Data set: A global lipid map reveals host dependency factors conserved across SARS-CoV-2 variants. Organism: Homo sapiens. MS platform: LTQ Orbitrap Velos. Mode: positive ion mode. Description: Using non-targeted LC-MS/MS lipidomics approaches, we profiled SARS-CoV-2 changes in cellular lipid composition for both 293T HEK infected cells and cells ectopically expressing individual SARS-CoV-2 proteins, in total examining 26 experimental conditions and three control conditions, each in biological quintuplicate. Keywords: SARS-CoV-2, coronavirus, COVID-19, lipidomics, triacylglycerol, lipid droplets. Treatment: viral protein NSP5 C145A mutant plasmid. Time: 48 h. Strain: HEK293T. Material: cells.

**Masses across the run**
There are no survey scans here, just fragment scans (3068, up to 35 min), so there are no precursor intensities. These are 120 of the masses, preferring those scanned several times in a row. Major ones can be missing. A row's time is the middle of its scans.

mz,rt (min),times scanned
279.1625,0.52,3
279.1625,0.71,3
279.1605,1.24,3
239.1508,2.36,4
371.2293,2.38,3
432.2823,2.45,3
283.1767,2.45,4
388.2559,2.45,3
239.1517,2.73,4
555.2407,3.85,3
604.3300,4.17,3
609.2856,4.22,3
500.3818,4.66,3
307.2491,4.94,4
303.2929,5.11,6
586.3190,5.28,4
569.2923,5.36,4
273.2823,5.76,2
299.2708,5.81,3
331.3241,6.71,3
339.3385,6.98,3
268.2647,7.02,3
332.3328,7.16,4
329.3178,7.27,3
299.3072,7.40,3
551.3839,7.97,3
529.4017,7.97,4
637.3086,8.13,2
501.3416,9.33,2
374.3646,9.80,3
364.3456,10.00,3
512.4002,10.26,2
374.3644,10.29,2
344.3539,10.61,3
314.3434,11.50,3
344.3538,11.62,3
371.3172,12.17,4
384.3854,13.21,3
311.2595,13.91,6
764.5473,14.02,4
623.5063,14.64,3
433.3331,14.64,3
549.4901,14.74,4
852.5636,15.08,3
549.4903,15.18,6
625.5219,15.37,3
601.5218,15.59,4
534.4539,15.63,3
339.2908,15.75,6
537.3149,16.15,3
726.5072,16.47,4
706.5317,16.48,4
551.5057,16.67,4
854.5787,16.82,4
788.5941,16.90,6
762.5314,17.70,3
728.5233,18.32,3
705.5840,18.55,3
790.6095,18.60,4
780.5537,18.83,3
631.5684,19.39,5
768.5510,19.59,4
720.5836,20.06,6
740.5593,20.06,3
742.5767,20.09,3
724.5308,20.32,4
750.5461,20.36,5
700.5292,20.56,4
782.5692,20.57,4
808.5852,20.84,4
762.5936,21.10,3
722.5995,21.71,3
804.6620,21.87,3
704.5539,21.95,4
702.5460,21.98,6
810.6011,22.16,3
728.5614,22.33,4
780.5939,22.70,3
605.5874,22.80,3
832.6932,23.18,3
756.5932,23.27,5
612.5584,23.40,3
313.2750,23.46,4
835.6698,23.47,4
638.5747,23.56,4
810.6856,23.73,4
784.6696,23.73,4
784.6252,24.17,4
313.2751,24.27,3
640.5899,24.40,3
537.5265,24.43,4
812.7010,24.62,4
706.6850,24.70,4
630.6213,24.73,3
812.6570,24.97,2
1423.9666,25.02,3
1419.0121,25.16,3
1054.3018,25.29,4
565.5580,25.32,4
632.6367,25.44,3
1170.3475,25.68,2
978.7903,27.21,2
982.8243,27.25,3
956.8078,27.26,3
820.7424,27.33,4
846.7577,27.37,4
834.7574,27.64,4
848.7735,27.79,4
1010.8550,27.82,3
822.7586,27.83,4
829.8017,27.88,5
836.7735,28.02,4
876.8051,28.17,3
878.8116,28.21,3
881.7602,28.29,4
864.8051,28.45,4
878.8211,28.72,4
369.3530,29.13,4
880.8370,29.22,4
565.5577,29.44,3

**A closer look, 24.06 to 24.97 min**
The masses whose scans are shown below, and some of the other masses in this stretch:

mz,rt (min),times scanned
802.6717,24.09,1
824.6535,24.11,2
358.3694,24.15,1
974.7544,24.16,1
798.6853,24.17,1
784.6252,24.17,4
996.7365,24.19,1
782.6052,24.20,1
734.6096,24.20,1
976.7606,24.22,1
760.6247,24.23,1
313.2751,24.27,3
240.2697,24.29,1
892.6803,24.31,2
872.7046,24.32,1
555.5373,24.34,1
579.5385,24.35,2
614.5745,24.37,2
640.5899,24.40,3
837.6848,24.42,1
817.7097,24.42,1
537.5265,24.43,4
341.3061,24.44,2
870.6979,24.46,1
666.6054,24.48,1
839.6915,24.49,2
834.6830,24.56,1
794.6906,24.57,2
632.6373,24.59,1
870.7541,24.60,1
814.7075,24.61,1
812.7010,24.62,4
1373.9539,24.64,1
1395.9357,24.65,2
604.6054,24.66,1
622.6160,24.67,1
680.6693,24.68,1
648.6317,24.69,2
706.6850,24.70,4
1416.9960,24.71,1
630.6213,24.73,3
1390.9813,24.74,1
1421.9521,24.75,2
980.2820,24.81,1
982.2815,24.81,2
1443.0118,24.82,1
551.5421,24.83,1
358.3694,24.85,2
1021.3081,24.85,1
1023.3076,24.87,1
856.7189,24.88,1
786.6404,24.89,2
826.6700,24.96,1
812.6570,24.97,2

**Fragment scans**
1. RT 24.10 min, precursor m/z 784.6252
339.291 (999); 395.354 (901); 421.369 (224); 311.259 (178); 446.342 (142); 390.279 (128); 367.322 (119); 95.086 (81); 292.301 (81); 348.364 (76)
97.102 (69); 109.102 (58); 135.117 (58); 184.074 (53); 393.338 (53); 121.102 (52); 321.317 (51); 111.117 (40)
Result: Lipid PE O-40:3 (C45H86NO7P, [M+H]+); chains and positions are not fixed. Confidence 0.99.
Peaks:
95.086 = C7H11+
97.102 = C7H13+
109.102 = C8H13+
111.117 = C8H15+
121.102 = C9H13+
135.117 = C10H15+
184.074 = C5H15NO4P+
292.301 = C20H38N+
311.259 = C19H35O3+
321.317 = C22H41O+
339.291 = C21H39O3+
348.364 = C24H46N+
367.322 = C23H43O3+
390.279 = C20H41NO4P+
393.338 = C25H45O3+
395.354 = C25H47O3+
421.369 = C27H49O3+
446.342 = C24H49NO4P+

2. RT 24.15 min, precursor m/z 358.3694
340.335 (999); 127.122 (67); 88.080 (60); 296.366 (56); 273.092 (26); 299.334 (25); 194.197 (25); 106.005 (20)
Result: Composition C22H48NO2+; not identified further. Confidence 0.94.

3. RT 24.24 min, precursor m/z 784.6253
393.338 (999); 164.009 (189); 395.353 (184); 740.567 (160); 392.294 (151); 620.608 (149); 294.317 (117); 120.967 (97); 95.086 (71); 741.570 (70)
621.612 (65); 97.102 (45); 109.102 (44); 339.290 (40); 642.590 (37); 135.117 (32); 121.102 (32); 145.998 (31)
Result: C45H87NO7P+; most likely C45H86NO7P as [M+H]+. No structure assigned. Confidence 0.99. Class: Glycerophospholipids.
Peaks:
95.086 = C7H11+
97.102 = C7H13+
109.102 = C8H13+
294.317 = C20H40N+
339.290 = C21H39O3+
392.294 = C20H43NO4P+
393.338 = C25H45O3+
395.353 = C25H47O3+

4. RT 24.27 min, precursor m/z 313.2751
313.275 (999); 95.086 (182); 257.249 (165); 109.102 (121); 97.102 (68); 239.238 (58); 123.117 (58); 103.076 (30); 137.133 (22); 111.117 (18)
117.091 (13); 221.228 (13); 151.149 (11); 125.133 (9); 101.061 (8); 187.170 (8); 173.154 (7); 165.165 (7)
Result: Composition C19H37O3+; not identified further. Confidence 1.00. Class: Glycerolipids.
Peaks:
95.086 = C7H11+
97.102 = C7H13+
101.061 = C5H9O2+
103.076 = C5H11O2+
109.102 = C8H13+
111.117 = C8H15+
117.091 = C6H13O2+
123.117 = C9H15+
125.133 = C9H17+
137.133 = C10H17+
151.149 = C11H19+
187.170 = C11H23O2+
221.228 = C16H29+
239.238 = C16H31O+
257.249 = C16H33O2+
313.275 = C19H37O3+ precursor

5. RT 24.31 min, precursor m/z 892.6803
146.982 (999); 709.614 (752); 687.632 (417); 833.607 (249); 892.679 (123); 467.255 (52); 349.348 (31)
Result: C50H96NNaO8P+; most likely C50H96NO8P as [M+Na]+. No structure assigned. Confidence 0.98. Class: Glycerophospholipids.
Peaks:
146.982 = C2H5NaO4P+
467.255 = C23H41NaO6P+
687.632 = C45H83O4+
833.607 = C47H87NaO8P+
892.679 = C50H96NNaO8P+ precursor

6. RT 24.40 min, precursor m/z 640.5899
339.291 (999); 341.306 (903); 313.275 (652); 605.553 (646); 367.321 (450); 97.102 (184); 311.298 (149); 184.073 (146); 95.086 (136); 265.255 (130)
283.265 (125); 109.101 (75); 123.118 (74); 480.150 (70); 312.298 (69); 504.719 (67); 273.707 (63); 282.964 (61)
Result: Lipid: DG 36:1 (C39H74O5, [M+NH4]+).
Peaks:
95.086 = C7H11+
97.102 = C7H13+
109.101 = C8H13+
123.118 = C9H15+
265.255 = C18H33O+
283.265 = C18H35O2+
313.275 = C19H37O3+
339.291 = C21H39O3+
341.306 = C21H41O3+
367.321 = C23H43O3+
605.553 = C39H73O4+

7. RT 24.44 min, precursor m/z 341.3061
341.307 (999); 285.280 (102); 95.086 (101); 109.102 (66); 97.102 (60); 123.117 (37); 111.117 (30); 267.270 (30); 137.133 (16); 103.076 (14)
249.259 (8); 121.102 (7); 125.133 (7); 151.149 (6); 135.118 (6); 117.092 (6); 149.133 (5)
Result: Composition C21H41O3+; not identified further. Confidence 1.00. Class: Glycerolipids.
Peaks:
95.086 = C7H11+
97.102 = C7H13+
103.076 = C5H11O2+
109.102 = C8H13+
111.117 = C8H15+
117.092 = C6H13O2+
121.102 = C9H13+
123.117 = C9H15+
125.133 = C9H17+
135.118 = C10H15+
137.133 = C10H17+
149.133 = C11H17+
151.149 = C11H19+
249.259 = C18H33+
267.270 = C18H35O+
285.280 = C18H37O2+
341.307 = C21H41O3+ precursor

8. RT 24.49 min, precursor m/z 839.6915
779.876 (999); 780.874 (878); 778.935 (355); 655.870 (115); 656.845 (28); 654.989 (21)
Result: Composition C47H95N2NaO6P+; not identified further. The selected precursor is its M+2 isotope peak.

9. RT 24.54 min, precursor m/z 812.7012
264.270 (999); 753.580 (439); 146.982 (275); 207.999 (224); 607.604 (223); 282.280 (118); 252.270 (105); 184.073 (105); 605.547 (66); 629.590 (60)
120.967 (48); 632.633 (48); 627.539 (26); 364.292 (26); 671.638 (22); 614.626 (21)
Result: HexCer 18:1;O2/24:0, C48H93NO8, [M+H]+; hexosylceramide by its class-specific fragments.
Peaks:
252.270 = C17H34N+
264.270 = C18H34N+
282.280 = C18H36NO+
607.604 = C40H79O3+

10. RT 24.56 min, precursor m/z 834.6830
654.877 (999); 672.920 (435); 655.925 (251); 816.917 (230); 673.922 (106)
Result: Appears at about the same time as scan 9, and the two masses fit one molecule, C48H93NO8, as [M+H]+ there and [M+Na]+ here. The ion is then C48H93NNaO8+.

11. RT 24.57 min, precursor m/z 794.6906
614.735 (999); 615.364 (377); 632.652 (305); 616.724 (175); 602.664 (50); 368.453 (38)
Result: Composition C48H92NO7+; not identified further. This scan alone may not settle the call. Some main peaks are unassigned, so the spectrum may be mixed.

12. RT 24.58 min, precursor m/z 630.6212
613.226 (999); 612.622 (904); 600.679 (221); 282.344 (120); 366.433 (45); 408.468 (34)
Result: Composition C42H80NO2+; not identified further. This scan alone may not settle the call. Some main peaks are unassigned, so the spectrum may be mixed.

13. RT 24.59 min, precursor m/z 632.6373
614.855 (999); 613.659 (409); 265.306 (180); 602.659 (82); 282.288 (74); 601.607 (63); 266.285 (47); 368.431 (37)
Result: Tentative composition C42H82NO2+. Some main peaks are unassigned, so the spectrum may be mixed.

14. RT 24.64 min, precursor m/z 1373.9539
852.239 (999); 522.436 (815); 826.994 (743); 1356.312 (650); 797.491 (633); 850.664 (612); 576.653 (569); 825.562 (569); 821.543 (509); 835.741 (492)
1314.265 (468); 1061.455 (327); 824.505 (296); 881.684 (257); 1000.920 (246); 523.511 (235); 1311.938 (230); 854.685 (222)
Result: Tentative composition C75H139O17P2+. This ion alone may not settle the call. Some main peaks are unassigned, so the spectrum may be mixed.

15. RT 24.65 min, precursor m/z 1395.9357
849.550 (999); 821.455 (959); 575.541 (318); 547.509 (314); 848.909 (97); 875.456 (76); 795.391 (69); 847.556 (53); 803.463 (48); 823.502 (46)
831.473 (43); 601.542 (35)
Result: Tentative composition C75H138NaO17P2+. This scan alone may not settle the call. Some main peaks are unassigned, so the spectrum may be mixed.

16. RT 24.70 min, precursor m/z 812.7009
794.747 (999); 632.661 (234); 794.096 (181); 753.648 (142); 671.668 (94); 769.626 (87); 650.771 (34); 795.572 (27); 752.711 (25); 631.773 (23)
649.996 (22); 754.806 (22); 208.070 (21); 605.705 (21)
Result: Tentative composition C48H94NO8+. Some main peaks are unassigned, so the spectrum may be mixed.

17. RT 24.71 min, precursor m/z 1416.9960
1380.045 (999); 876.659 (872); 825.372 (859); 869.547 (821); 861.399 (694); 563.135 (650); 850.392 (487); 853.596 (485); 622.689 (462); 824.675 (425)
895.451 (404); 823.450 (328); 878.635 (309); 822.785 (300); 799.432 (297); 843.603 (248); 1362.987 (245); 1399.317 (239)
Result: Tentative composition C77H144NO17P2+. Some main peaks are unassigned, so the spectrum may be mixed.

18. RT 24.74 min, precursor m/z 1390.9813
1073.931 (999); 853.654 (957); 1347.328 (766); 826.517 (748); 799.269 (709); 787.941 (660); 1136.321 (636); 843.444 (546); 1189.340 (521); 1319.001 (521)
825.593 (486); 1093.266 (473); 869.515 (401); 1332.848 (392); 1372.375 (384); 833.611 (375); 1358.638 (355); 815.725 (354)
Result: Tentatively the lipid CL 66:4 (C75H138O17P2, [M+NH4]+).

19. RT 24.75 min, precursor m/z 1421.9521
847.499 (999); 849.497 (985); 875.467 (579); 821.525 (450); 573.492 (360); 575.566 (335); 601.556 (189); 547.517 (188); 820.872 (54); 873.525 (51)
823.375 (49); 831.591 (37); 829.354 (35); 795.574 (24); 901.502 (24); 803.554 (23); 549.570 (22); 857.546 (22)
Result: Tentative composition C77H140NaO17P2+. This ion alone may not settle the call. Some main peaks are unassigned, so the spectrum may be mixed.

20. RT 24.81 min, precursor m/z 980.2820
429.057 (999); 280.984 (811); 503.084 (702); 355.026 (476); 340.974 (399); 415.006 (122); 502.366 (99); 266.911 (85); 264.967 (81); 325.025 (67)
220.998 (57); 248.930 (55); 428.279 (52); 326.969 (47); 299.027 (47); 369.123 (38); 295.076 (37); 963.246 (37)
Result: Reads as siloxane background ion. This scan alone may not settle the call. Confidence 0.93.

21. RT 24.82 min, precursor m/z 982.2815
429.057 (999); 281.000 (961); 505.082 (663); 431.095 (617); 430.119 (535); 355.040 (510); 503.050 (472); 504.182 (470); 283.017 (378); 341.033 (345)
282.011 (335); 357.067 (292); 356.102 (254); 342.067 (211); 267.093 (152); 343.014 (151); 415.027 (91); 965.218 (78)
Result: Reads as siloxane background ion. This scan alone may not settle the call. Confidence 0.93.

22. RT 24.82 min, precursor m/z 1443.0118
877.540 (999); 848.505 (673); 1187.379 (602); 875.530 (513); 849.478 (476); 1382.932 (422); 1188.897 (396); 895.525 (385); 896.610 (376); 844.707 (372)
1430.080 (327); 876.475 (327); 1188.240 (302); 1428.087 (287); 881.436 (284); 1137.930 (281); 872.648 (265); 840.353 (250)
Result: Tentative composition C79H146NO17P2+. Some main peaks are unassigned, so the spectrum may be mixed.

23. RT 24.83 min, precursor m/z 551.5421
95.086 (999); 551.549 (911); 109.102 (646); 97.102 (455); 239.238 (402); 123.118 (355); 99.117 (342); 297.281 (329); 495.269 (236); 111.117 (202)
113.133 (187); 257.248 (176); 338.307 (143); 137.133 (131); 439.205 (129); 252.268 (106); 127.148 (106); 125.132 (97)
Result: Tentative composition C36H71O3+. This ion alone may not settle the call. Confidence 0.83.
Peaks:
95.086 = C7H11+
97.102 = C7H13+
99.117 = C7H15+
109.102 = C8H13+
111.117 = C8H15+
113.133 = C8H17+
123.118 = C9H15+
125.132 = C9H17+
127.148 = C9H19+
137.133 = C10H17+
239.238 = C16H31O+
257.248 = C16H33O2+
297.281 = C19H37O2+
551.549 = C36H71O3+ precursor

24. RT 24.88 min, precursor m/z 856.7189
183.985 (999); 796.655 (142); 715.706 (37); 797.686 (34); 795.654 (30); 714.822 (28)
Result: Tentative composition C50H99NO7P+. This scan alone may not settle the call. Some main peaks are unassigned, so the spectrum may be mixed.

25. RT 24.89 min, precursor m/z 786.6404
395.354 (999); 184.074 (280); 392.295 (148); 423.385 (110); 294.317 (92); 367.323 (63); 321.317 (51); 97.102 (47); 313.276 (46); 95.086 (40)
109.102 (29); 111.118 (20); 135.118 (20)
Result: Tentatively the lipid PE O-40:2 (C45H88NO7P, [M+H]+). Confidence 0.55.
Peaks:
95.086 = C7H11+
97.102 = C7H13+
184.074 = C5H15NO4P+
294.317 = C20H40N+
313.276 = C19H37O3+
321.317 = C22H41O+
367.323 = C23H43O3+
392.295 = C20H43NO4P+
395.354 = C25H47O3+
423.385 = C27H51O3+

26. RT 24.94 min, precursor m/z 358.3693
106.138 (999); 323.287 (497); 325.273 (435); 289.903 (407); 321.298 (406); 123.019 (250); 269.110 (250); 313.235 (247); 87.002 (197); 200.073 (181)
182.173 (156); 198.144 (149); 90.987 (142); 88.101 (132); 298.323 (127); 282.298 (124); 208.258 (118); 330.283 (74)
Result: Tentative composition C22H48NO2+.

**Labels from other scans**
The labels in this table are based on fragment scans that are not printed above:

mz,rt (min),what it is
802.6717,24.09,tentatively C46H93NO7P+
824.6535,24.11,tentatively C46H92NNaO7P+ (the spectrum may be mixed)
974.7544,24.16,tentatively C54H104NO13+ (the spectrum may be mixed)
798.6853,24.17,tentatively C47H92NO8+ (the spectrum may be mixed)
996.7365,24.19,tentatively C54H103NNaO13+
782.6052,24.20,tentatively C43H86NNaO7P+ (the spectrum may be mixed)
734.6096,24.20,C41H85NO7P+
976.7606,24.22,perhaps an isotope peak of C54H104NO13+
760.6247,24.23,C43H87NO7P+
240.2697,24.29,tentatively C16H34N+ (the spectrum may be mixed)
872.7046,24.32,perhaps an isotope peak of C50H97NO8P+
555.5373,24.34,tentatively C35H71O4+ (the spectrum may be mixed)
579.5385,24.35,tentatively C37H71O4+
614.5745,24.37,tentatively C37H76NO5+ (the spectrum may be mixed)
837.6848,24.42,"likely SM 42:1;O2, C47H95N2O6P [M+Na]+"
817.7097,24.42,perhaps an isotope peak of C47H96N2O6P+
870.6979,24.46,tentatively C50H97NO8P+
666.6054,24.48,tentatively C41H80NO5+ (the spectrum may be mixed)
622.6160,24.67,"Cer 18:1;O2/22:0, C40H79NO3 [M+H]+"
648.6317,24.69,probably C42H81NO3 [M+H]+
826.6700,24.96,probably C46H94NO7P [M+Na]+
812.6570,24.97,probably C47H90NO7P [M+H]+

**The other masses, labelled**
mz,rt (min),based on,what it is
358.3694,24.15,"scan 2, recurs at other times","C22H48NO2+ (perhaps background, or a peak's tail)"
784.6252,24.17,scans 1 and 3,"PE O-40:3, C45H86NO7P [M+H]+"
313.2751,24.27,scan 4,C19H37O3+
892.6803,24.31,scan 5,probably C50H96NO8P [M+Na]+
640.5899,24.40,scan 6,"DG 36:1, C39H74O5 [M+NH4]+"
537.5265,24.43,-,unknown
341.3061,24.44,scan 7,C21H41O3+
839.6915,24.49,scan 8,perhaps an isotope peak of C47H95N2NaO6P+
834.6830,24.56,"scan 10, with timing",probably [M+Na]+ of the molecule that gives 812.7010 (HexCer 18:1;O2/24:0)
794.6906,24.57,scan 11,probably C48H92NO7+ (the spectrum may be mixed)
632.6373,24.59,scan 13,tentatively C42H82NO2+ (the spectrum may be mixed)
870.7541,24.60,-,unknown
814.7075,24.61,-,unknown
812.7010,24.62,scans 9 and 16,"HexCer 18:1;O2/24:0, C48H93NO8 [M+H]+"
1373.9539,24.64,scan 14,tentatively C75H139O17P2+ (the spectrum may be mixed)
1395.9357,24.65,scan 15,tentatively C75H138NaO17P2+ (the spectrum may be mixed)
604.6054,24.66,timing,probably [M+H-H2O]+ of the molecule that gives 622.6160 (Cer 18:1;O2/22:0)
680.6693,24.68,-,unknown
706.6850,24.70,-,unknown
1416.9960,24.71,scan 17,tentatively C77H144NO17P2+ (the spectrum may be mixed)
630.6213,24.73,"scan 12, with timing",probably [M+H-H2O]+ of the molecule that gives 648.6317 (C42H81NO3)
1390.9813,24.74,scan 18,"tentatively CL 66:4, C75H138O17P2 [M+NH4]+"
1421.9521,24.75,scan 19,tentatively C77H140NaO17P2+ (the spectrum may be mixed)
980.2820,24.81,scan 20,probably a siloxane background ion
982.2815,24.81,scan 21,probably a siloxane background ion
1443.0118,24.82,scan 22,tentatively C79H146NO17P2+ (the spectrum may be mixed)
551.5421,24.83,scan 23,tentatively C36H71O3+
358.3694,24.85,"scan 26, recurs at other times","tentatively C22H48NO2+ (perhaps background, or a peak's tail)"
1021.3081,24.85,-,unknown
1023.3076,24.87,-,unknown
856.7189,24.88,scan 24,tentatively C50H99NO7P+ (the spectrum may be mixed)
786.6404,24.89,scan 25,"tentatively PE O-40:2, C45H88NO7P [M+H]+"

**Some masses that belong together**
- At 24.62 min, 2 masses probably come from one molecule, HexCer 18:1;O2/24:0 (C48H93NO8): 812.7010 [M+H]+ and 834.6830 [M+Na]+.
- At 24.67 min, 2 masses probably come from one molecule, Cer 18:1;O2/22:0 (C40H79NO3): 622.6160 [M+H]+ and 604.6054 [M+H-H2O]+.
- At 24.69 min, 2 masses probably come from one molecule, C42H81NO3: 648.6317 [M+H]+ and 630.6213 [M+H-H2O]+.